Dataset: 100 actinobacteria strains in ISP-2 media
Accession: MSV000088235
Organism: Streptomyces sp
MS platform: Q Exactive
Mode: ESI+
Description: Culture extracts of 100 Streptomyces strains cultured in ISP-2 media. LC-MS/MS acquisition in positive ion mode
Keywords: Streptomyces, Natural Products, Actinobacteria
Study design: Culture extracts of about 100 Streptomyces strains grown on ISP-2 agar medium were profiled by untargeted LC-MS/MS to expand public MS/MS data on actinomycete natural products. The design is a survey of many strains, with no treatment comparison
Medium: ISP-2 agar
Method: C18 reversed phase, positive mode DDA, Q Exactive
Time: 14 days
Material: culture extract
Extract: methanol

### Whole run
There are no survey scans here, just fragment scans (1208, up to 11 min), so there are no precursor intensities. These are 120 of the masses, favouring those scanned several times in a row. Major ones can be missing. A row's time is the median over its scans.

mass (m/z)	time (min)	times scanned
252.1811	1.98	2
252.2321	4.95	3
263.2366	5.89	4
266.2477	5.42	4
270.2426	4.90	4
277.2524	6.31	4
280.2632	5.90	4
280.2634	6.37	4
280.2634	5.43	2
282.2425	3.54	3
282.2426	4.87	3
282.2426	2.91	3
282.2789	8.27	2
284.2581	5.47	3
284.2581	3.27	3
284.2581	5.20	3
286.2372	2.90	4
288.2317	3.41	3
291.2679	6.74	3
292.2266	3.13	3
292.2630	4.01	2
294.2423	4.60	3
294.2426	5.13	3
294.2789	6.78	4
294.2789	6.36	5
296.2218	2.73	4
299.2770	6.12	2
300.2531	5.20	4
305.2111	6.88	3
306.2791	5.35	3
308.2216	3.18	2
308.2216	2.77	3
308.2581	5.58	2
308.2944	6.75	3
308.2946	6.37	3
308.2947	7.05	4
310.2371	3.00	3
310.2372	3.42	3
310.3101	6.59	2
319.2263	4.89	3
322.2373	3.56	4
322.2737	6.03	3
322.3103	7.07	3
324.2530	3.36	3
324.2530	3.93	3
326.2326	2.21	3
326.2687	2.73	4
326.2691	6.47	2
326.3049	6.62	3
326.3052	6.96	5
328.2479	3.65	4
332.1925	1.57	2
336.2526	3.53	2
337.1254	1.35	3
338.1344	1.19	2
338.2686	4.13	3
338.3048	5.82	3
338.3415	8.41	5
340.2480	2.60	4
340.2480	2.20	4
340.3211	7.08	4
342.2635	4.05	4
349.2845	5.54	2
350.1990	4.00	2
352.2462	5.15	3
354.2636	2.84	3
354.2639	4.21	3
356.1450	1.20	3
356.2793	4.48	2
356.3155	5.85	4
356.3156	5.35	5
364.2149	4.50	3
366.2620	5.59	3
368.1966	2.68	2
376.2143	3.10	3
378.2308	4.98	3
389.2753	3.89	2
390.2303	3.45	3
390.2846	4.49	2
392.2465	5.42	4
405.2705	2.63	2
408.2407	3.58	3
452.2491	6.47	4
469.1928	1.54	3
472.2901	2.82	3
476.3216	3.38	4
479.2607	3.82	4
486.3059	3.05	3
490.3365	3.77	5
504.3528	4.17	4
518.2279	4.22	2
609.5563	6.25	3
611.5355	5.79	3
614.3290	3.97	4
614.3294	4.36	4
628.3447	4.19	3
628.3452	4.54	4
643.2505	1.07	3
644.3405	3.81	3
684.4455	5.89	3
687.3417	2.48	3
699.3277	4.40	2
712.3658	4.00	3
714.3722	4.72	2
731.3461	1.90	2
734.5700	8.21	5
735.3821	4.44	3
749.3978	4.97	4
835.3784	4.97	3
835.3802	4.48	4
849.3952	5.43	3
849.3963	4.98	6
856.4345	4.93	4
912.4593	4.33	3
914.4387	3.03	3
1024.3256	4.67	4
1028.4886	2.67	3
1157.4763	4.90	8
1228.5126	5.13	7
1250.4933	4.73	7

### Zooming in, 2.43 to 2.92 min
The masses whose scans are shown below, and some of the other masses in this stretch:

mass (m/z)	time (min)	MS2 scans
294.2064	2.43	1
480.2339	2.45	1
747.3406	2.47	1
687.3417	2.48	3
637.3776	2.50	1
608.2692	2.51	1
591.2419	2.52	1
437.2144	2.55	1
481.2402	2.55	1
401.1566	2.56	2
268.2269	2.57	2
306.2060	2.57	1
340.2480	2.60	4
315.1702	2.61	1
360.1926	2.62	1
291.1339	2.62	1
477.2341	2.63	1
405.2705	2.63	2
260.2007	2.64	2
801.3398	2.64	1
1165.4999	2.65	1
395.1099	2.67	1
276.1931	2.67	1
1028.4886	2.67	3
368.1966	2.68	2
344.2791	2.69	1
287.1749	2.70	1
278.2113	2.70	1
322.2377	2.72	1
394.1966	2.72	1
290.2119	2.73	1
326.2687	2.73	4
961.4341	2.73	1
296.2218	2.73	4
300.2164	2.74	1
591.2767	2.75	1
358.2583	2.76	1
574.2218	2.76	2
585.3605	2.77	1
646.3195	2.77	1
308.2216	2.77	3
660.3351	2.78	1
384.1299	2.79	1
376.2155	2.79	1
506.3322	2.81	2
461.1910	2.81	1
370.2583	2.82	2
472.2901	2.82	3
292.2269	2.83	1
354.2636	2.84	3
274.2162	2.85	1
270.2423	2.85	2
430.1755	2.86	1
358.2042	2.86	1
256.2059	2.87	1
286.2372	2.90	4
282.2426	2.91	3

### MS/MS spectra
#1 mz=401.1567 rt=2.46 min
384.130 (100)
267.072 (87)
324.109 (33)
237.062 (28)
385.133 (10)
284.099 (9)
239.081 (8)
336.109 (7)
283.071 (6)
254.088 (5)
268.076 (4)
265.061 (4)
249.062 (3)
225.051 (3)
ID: Ion formula probably C18H21N6O5+. Confidence 0.72.
Fragment ions:
237.062: C9H9N4O4+ (C9H12N2O lost)
239.081: C14H11N2O2+ (C4H10N4O3 lost)
254.088: C9H12N5O4+ (C9H9NO lost)
267.072: C10H11N4O5+ (C8H10N2 lost)
283.071: C15H11N2O4+ (C3H10N4O lost)
284.099: C10H14N5O5+ (C8H7N lost)
324.109: C16H14N5O3+ (C2H7NO2 lost)
336.109: C17H14N5O3+
384.130: C18H18N5O5+ (NH3 lost)

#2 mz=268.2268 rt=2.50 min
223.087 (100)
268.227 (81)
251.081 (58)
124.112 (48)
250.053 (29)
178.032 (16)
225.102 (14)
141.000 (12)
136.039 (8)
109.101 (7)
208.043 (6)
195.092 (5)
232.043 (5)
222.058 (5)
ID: Ion formula probably C16H30NO2+. Some main peaks are unassigned, so the spectrum may be mixed.

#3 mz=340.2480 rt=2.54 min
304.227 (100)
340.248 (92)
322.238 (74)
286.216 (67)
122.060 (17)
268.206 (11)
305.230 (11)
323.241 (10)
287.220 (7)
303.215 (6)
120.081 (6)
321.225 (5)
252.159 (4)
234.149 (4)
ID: C19H34NO4+; most likely C19H33NO4 as [M+H]+. No structure assigned. Confidence 0.98.
Fragment ions:
120.081: C8H10N+
122.060: C7H8NO+
252.159: C14H22NO3+ (C5H12O lost)
268.206: C19H26N+
286.216: C19H28NO+ (3 H2O lost)
304.227: C19H30NO2+ (2 H2O lost)
322.238: C19H32NO3+ (H2O lost)
340.248: precursor

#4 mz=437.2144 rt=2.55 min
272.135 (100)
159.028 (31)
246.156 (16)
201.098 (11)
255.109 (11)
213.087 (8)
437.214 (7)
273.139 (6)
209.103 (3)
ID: Ion formula probably C19H29N6O6+. Confidence 0.71.
Fragment ions:
159.028: C4H5N3O4+•
201.098: C7H13N4O3+
213.087: C9H13N2O4+
246.156: C9H20N5O3+ (C10H9NO3 lost)
255.109: C10H15N4O4+ (C9H14N2O2 lost)
272.135: C10H18N5O4+ (C9H11NO2 lost)
437.214: precursor

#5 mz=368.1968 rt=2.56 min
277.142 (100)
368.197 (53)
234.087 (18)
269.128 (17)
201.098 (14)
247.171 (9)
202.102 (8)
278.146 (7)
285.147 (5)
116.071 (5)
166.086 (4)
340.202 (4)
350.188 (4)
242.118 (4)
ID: Composition C21H26N3O3+; not identified further. Confidence 0.94.
Fragment ions:
116.071: C5H10NO2+
166.086: C9H12NO2+
234.087: C11H12N3O3+ (C10H14 lost)
269.128: C16H17N2O2+ (C5H9NO lost)
277.142: C14H19N3O3+•
340.202: C20H26N3O2+ (CO lost)
368.197: precursor

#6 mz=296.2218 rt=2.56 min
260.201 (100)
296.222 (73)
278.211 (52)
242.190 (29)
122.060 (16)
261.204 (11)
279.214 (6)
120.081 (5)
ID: C17H30NO3+; most likely C17H29NO3 as [M+H]+. No structure assigned. Confidence 0.99.
Fragment ions:
120.081: C8H10N+ (C9H20O3 lost)
122.060: C7H8NO+ (C10H22O2 lost)
242.190: C17H24N+ (3 H2O lost)
260.201: C17H26NO+ (2 H2O lost)
278.211: C17H28NO2+ (H2O lost)
296.222: precursor

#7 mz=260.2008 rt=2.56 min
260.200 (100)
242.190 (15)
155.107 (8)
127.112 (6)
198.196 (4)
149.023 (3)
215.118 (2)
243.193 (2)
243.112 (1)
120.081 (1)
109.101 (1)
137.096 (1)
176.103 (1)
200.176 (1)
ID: C17H26NO+; most likely C17H25NO as [M+H]+. No structure assigned. Confidence 0.73.
Fragment ions:
109.101: C8H13+ (C9H13NO lost)
120.081: C8H10N+ (C9H16O lost)
127.112: C8H15O+ (C9H11N lost)
137.096: C9H13O+ (C8H13N lost)
242.190: C17H24N+ (H2O lost)
260.200: precursor

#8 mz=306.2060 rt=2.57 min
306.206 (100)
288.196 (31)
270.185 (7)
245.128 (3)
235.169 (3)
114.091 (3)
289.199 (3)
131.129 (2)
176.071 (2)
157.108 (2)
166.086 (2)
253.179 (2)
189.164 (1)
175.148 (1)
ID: C18H28NO3+; most likely C18H27NO3 as [M+H]+. No structure assigned. Confidence 0.83.
Candidates for C18H27NO3 [M+H]+, with the chance of each:
CCCCCC(O)C=CCNC(Cc1ccccc1)C(=O)O: 50%
COc1cc2c(cc1O)CCN1CC(CC(C)C)C(O)CC21: 4%
CC(CC(C)CCCC(C)(C)O)=Nc1ccccc1C(=O)O: 3%
other: 43%
Fragment ions:
114.091: C6H12NO+ (C12H16O2 lost)
166.086: C9H12NO2+ (C9H16O lost)
175.148: C13H19+ (C5H9NO3 lost)
176.071: C10H10NO2+ (C8H18O lost)
189.164: C14H21+ (C4H7NO3 lost)
235.169: C15H23O2+ (C3H5NO lost)
253.179: C15H25O3+ (C3H3N lost)
270.185: C18H24NO+ (2 H2O lost)
288.196: C18H26NO2+ (H2O lost)
306.206: precursor

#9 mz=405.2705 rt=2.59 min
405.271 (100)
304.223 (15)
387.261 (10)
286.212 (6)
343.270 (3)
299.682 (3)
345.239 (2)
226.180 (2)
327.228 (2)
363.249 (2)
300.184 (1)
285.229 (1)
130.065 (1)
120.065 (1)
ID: C18H37N4O6+; most likely C18H36N4O6 as [M+H]+. No structure assigned. Confidence 0.80.
Fragment ions:
120.065: C4H10NO3+
130.065: C9H8N+
226.180: C13H24NO2+ (C5H13N3O4 lost)
285.229: C14H29N4O2+ (C4H8O4 lost)
286.212: C14H28N3O3+ (C4H9NO3 lost)
304.223: C14H30N3O4+ (C4H7NO2 lost)
327.228: C17H31N2O4+ (CH6N2O2 lost)
343.270: C17H35N4O3+ (CH2O3 lost)
345.239: C17H33N2O5+ (CH4N2O lost)
363.249: C17H35N2O6+ (CH2N2 lost)
387.261: C18H35N4O5+ (H2O lost)
405.271: precursor

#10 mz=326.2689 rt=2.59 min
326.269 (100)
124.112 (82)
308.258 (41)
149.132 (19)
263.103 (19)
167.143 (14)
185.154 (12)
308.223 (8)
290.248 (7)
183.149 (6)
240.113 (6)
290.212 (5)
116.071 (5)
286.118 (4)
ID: C19H36NO3+; most likely C19H35NO3 as [M+H]+. No structure assigned. Confidence 0.82.
Fragment ions:
116.071: C5H10NO2+
124.112: C8H14N+
149.132: C11H17+ (C8H19NO3 lost)
167.143: C11H19O+ (C8H17NO2 lost)
185.154: C11H21O2+ (C8H15NO lost)
290.248: C19H32NO+ (2 H2O lost)
308.258: C19H34NO2+ (H2O lost)
326.269: precursor

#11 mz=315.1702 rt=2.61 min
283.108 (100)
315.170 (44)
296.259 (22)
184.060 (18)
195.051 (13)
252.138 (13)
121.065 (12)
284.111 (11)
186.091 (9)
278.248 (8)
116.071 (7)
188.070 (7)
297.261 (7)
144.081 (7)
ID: Small ions: 144.081 C10H10N+, 116.071 C5H10NO2+. Formula: undetermined. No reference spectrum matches.

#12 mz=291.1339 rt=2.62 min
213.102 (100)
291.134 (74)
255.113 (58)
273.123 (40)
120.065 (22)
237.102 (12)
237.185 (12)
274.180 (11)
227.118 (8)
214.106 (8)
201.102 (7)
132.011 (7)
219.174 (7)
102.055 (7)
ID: C15H19N2O4+; most likely C15H18N2O4 as [M+H]+. No structure assigned. Confidence 0.92.
Fragment ions:
102.055: C4H8NO2+ (C11H11NO2 lost)
120.065: C4H10NO3+ (C11H9NO lost)
201.102: C12H13N2O+ (C3H6O3 lost)
213.102: C13H13N2O+ (C2H6O3 lost)
227.118: C14H15N2O+ (CH2O2 + H2O lost)
237.102: C15H13N2O+ (3 H2O lost)
255.113: C15H15N2O2+ (2 H2O lost)
273.123: C15H17N2O3+ (H2O lost)
291.134: precursor

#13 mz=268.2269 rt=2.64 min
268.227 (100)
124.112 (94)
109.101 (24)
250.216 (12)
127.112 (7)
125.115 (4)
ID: Composition C16H30NO2+; not identified further. Confidence 0.97.
Fragment ions:
109.101: C8H13+ (C8H17NO2 lost)
124.112: C8H14N+ (C8H16O2 lost)
127.112: C8H15O+ (C8H15NO lost)
250.216: C16H28NO+ (H2O lost)
268.227: precursor

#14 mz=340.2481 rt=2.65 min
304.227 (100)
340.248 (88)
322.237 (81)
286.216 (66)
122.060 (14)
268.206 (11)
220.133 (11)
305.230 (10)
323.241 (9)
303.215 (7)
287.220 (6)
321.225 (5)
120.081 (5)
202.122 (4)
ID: C19H34NO4+; most likely C19H33NO4 as [M+H]+. No structure assigned. Confidence 0.98.
Fragment ions:
120.081: C8H10N+
122.060: C7H8NO+
268.206: C19H26N+
286.216: C19H28NO+ (3 H2O lost)
304.227: C19H30NO2+ (2 H2O lost)
322.237: C19H32NO3+ (H2O lost)
340.248: precursor

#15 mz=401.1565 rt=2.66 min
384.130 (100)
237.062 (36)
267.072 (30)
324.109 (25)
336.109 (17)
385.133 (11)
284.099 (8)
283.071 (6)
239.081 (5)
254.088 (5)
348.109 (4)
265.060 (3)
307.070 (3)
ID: Ion formula probably C18H21N6O5+. Confidence 0.72.
Fragment ions:
237.062: C9H9N4O4+ (C9H12N2O lost)
239.081: C14H11N2O2+ (C4H10N4O3 lost)
254.088: C9H12N5O4+ (C9H9NO lost)
267.072: C10H11N4O5+ (C8H10N2 lost)
284.099: C10H14N5O5+ (C8H7N lost)
324.109: C16H14N5O3+ (C2H7NO2 lost)
336.109: C17H14N5O3+
348.109: C18H14N5O3+ (2 H2O + NH3 lost)
384.130: C18H18N5O5+ (NH3 lost)

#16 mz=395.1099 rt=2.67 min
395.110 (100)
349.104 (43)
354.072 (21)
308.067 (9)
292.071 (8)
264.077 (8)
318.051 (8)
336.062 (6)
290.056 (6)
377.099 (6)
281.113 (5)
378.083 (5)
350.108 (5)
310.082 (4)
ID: Ion formula probably C20H20NaO7+. Confidence 0.79.
Fragment ions:
264.077: C15H13NaO3+•
281.113: C16H18NaO3+ (C4H2O4 lost)
310.082: C16H15NaO5+•
336.062: C17H13NaO6+•
349.104: C19H18NaO5+ (CH2O2 lost)
354.072: C17H15NaO7+•
377.099: C20H18NaO6+ (H2O lost)
395.110: precursor

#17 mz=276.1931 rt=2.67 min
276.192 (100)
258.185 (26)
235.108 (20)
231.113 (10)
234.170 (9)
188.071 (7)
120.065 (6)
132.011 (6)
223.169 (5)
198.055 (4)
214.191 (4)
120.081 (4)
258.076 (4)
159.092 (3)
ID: Small ions: 120.065 C4H10NO3+. Formula: undetermined. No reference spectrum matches.

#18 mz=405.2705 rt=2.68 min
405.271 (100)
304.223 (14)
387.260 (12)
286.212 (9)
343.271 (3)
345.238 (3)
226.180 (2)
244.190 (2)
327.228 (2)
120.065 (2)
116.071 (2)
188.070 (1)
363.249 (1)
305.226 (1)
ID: C18H37N4O6+; most likely C18H36N4O6 as [M+H]+. No structure assigned. Confidence 0.80.
Fragment ions:
116.071: C5H10NO2+
120.065: C4H10NO3+
188.070: C11H10NO2+
226.180: C13H24NO2+ (C5H13N3O4 lost)
244.190: C13H26NO3+ (C5H11N3O3 lost)
286.212: C14H28N3O3+ (C4H9NO3 lost)
304.223: C14H30N3O4+ (C4H7NO2 lost)
327.228: C17H31N2O4+ (CH6N2O2 lost)
343.271: C17H35N4O3+ (CH2O3 lost)
345.238: C17H33N2O5+ (CH4N2O lost)
363.249: C17H35N2O6+ (CH2N2 lost)
387.260: C18H35N4O5+ (H2O lost)
405.271: precursor

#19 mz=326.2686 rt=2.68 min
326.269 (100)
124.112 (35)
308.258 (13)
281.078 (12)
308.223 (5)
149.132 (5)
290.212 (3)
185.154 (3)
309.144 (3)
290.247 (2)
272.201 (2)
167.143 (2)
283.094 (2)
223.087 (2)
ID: C19H36NO3+; most likely C19H35NO3 as [M+H]+. No structure assigned. Confidence 0.82.
Fragment ions:
124.112: C8H14N+
149.132: C11H17+ (C8H19NO3 lost)
167.143: C11H19O+ (C8H17NO2 lost)
185.154: C11H21O2+ (C8H15NO lost)
290.247: C19H32NO+ (2 H2O lost)
308.258: C19H34NO2+ (H2O lost)
326.269: precursor

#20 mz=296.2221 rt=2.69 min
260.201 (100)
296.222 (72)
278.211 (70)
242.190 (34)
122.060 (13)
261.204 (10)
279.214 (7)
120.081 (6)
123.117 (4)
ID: C17H30NO3+; most likely C17H29NO3 as [M+H]+. No structure assigned. Confidence 0.99.
Fragment ions:
120.081: C8H10N+ (C9H20O3 lost)
122.060: C7H8NO+ (C10H22O2 lost)
123.117: C9H15+ (C8H15NO3 lost)
242.190: C17H24N+ (3 H2O lost)
260.201: C17H26NO+ (2 H2O lost)
278.211: C17H28NO2+ (H2O lost)
296.222: precursor

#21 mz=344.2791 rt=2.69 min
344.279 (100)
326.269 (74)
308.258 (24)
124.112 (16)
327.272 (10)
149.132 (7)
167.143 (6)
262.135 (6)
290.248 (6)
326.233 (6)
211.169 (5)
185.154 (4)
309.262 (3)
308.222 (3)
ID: Composition C19H38NO4+; not identified further. Confidence 1.00.
Fragment ions:
124.112: C8H14N+
149.132: C11H17+
167.143: C11H19O+ (C8H19NO3 lost)
185.154: C11H21O2+ (C8H17NO2 lost)
211.169: C13H23O2+ (C6H15NO2 lost)
290.248: C19H32NO+ (3 H2O lost)
308.258: C19H34NO2+ (2 H2O lost)
326.269: C19H36NO3+ (H2O lost)
344.279: precursor

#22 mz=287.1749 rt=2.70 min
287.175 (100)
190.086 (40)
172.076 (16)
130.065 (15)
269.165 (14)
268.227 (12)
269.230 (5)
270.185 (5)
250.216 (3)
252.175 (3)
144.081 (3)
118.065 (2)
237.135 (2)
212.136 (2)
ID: C17H23N2O2+; most likely C17H22N2O2 as [M+H]+. No structure assigned. Confidence 0.79.
Fragment ions:
118.065: C8H8N+ (C9H15NO2 lost)
130.065: C9H8N+ (C8H15NO2 lost)
144.081: C10H10N+ (C7H13NO2 lost)
172.076: C11H10NO+ (C6H13NO lost)
190.086: C11H12NO2+ (C6H11N lost)
269.165: C17H21N2O+ (H2O lost)
287.175: precursor

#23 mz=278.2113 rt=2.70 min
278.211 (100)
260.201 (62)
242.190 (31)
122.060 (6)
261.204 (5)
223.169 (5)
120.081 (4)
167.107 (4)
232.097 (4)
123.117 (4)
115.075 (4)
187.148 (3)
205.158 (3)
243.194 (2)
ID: Elutes with scan 6, and together they fit one molecule, C17H29NO3, as [M+H]+ there and [M+H-H2O]+ here. The ion is then C17H28NO2+.
Fragment ions:
115.075: C6H11O2+ (C11H17N lost)
120.081: C8H10N+ (C9H18O2 lost)
122.060: C7H8NO+ (C10H20O lost)
123.117: C9H15+ (C8H13NO2 lost)
167.107: C10H15O2+ (C7H13N lost)
187.148: C14H19+ (C3H9NO2 lost)
205.158: C14H21O+ (C3H7NO lost)
223.169: C14H23O2+ (C3H5N lost)
242.190: C17H24N+ (2 H2O lost)
260.201: C17H26NO+ (H2O lost)
278.211: precursor

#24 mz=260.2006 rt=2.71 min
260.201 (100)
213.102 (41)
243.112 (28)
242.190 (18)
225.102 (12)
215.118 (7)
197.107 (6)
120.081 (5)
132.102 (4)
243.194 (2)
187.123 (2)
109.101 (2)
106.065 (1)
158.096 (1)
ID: Ion formula probably C17H26NO+.

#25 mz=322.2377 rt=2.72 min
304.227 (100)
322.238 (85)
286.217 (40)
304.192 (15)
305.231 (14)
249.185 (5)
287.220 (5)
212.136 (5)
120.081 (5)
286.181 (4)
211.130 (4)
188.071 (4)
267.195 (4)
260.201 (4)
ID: Composition C19H32NO3+; not identified further. Another ion of the same compound would help confirm this. Confidence 0.96.
Fragment ions:
120.081: C8H10N+
249.185: C16H25O2+ (C3H7NO lost)
267.195: C16H27O3+ (C3H5N lost)
286.217: C19H28NO+ (2 H2O lost)
304.227: C19H30NO2+ (H2O lost)
322.238: precursor

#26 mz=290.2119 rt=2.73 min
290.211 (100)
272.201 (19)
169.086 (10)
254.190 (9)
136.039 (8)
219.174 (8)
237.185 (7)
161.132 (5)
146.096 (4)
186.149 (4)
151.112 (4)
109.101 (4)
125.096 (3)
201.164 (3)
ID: C18H28NO2+; most likely C18H27NO2 as [M+H]+. No structure assigned. Confidence 0.84.
Candidates for C18H27NO2 [M+H]+, with the chance of each:
Alifedrine, CC(NCCC(=O)C1CCCCC1)C(O)c1ccccc1: 14%
CC12C=CC(O)NC1=CCC1C2CCC2(C)C(O)CCC12: 11%
other: 75%
Fragment ions:
109.101: C8H13+ (C10H15NO2 lost)
125.096: C8H13O+ (C10H15NO lost)
136.039: C7H6NO2+ (C11H22 lost)
146.096: C10H12N+ (C8H16O2 lost)
151.112: C10H15O+ (C8H13NO lost)
161.132: C12H17+ (C6H11NO2 lost)
186.149: C10H20NO2+ (C8H8 lost)
201.164: C15H21+ (C3H7NO2 lost)
219.174: C15H23O+ (C3H5NO lost)
237.185: C15H25O2+ (C3H3N lost)
254.190: C18H24N+ (2 H2O lost)
272.201: C18H26NO+ (H2O lost)
290.211: precursor

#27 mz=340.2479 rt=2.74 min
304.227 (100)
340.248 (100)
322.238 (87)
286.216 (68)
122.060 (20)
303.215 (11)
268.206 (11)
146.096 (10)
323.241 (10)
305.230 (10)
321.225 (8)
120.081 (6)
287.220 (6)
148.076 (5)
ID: Composition C19H34NO4+; not identified further. Confidence 1.00.
Fragment ions:
120.081: C8H10N+
122.060: C7H8NO+
146.096: C10H12N+
148.076: C9H10NO+
268.206: C19H26N+
286.216: C19H28NO+ (3 H2O lost)
304.227: C19H30NO2+ (2 H2O lost)
322.238: C19H32NO3+ (H2O lost)
340.248: precursor

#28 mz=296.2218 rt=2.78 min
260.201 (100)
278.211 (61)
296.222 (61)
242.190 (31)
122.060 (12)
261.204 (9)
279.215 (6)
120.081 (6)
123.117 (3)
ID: C17H30NO3+; most likely C17H29NO3 as [M+H]+. No structure assigned. Confidence 0.99.
Fragment ions:
120.081: C8H10N+ (C9H20O3 lost)
122.060: C7H8NO+ (C10H22O2 lost)
242.190: C17H24N+ (3 H2O lost)
260.201: C17H26NO+ (2 H2O lost)
278.211: C17H28NO2+ (H2O lost)
296.222: precursor

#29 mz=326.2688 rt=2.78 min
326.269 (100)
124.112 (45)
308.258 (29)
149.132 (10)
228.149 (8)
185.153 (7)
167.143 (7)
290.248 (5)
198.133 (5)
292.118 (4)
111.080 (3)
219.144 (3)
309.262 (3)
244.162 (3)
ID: Composition C19H36NO3+; not identified further. Confidence 0.99.
Fragment ions:
111.080: C7H11O+
124.112: C8H14N+
149.132: C11H17+ (C8H19NO3 lost)
167.143: C11H19O+ (C8H17NO2 lost)
185.153: C11H21O2+ (C8H15NO lost)
290.248: C19H32NO+ (2 H2O lost)
308.258: C19H34NO2+ (H2O lost)
326.269: precursor

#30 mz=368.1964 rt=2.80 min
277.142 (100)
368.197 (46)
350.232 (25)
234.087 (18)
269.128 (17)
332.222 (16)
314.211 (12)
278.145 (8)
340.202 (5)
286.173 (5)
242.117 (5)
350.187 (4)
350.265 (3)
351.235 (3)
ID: Composition C21H26N3O3+; not identified further. Confidence 0.94.
Fragment ions:
234.087: C11H12N3O3+ (C10H14 lost)
242.117: C15H16NO2+ (C6H10N2O lost)
269.128: C16H17N2O2+ (C5H9NO lost)
277.142: C14H19N3O3+•
340.202: C20H26N3O2+ (CO lost)
368.197: precursor

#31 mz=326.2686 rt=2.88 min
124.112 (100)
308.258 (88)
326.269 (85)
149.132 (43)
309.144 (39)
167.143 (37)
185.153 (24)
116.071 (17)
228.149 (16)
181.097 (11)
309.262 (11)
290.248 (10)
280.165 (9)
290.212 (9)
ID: C19H36NO3+; most likely C19H35NO3 as [M+H]+. No structure assigned. Confidence 0.83.
Fragment ions:
116.071: C5H10NO2+
124.112: C8H14N+
149.132: C11H17+ (C8H19NO3 lost)
167.143: C11H19O+ (C8H17NO2 lost)
185.153: C11H21O2+ (C8H15NO lost)
290.248: C19H32NO+ (2 H2O lost)
308.258: C19H34NO2+ (H2O lost)
326.269: precursor

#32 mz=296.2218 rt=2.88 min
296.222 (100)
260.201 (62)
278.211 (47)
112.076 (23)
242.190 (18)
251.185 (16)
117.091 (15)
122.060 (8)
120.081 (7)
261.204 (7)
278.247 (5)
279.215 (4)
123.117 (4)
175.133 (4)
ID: C17H30NO3+; most likely C17H29NO3 as [M+H]+. No structure assigned. Confidence 0.94.
Fragment ions:
112.076: C6H10NO+ (C11H20O2 lost)
117.091: C6H13O2+ (C11H17NO lost)
120.081: C8H10N+ (C9H20O3 lost)
122.060: C7H8NO+ (C10H22O2 lost)
123.117: C9H15+ (C8H15NO3 lost)
175.133: C9H19O3+ (C8H11N lost)
242.190: C17H24N+ (3 H2O lost)
260.201: C17H26NO+ (2 H2O lost)
278.211: C17H28NO2+ (H2O lost)
296.222: precursor

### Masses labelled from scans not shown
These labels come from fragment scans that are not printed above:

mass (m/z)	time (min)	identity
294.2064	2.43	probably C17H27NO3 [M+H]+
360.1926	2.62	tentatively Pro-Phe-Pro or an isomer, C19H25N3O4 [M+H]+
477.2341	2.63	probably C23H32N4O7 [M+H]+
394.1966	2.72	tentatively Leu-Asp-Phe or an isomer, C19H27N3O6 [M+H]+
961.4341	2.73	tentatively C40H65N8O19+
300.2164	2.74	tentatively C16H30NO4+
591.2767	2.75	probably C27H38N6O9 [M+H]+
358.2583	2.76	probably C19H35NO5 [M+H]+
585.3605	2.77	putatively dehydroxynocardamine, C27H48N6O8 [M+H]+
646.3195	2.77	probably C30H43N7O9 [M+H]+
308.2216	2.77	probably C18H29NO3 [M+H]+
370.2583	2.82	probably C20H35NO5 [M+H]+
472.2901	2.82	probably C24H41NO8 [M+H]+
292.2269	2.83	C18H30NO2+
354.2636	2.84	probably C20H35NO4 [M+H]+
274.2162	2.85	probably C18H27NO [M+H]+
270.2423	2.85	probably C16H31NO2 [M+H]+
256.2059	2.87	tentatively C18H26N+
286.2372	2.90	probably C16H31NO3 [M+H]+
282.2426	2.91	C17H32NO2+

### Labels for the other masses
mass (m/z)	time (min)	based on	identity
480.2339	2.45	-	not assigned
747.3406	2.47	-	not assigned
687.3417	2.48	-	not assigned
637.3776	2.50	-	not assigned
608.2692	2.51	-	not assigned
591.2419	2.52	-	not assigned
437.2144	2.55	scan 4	tentatively C19H29N6O6+
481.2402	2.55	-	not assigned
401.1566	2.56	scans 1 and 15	tentatively C18H21N6O5+
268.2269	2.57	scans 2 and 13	tentatively C16H30NO2+ (the spectrum may be mixed)
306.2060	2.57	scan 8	probably C18H27NO3 [M+H]+
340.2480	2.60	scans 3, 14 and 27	probably C19H33NO4 [M+H]+
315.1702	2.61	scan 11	not assigned
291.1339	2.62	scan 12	probably C15H18N2O4 [M+H]+
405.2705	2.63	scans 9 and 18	probably C18H36N4O6 [M+H]+
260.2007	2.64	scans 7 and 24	probably C17H25NO [M+H]+
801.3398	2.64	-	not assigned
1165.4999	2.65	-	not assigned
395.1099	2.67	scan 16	tentatively C20H20NaO7+
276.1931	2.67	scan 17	not assigned
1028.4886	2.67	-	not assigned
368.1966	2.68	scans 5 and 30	C21H26N3O3+
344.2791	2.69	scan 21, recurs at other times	C19H38NO4+ (perhaps background, or a peak's tail)
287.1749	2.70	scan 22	probably C17H22N2O2 [M+H]+
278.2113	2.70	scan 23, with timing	probably [M+H-H2O]+ of the molecule that gives 296.2218 (C17H29NO3)
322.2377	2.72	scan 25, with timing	probably [M+H-2H2O]+ of the molecule that gives 358.2583 (C19H35NO5)
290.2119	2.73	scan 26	probably C18H27NO2 [M+H]+
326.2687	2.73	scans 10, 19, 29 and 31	probably C19H35NO3 [M+H]+
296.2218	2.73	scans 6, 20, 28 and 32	probably C17H29NO3 [M+H]+
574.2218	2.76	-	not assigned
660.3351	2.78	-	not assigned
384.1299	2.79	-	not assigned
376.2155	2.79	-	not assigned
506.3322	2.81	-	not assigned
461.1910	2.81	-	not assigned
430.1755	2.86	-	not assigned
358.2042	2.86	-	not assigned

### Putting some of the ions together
- At 2.73 min, 2 masses probably come from one molecule, C17H29NO3: 296.2218 [M+H]+ and 278.2113 [M+H-H2O]+.
- At 2.76 min, 2 masses probably come from one molecule, C19H35NO5: 358.2583 [M+H]+ and 322.2377 [M+H-2H2O]+.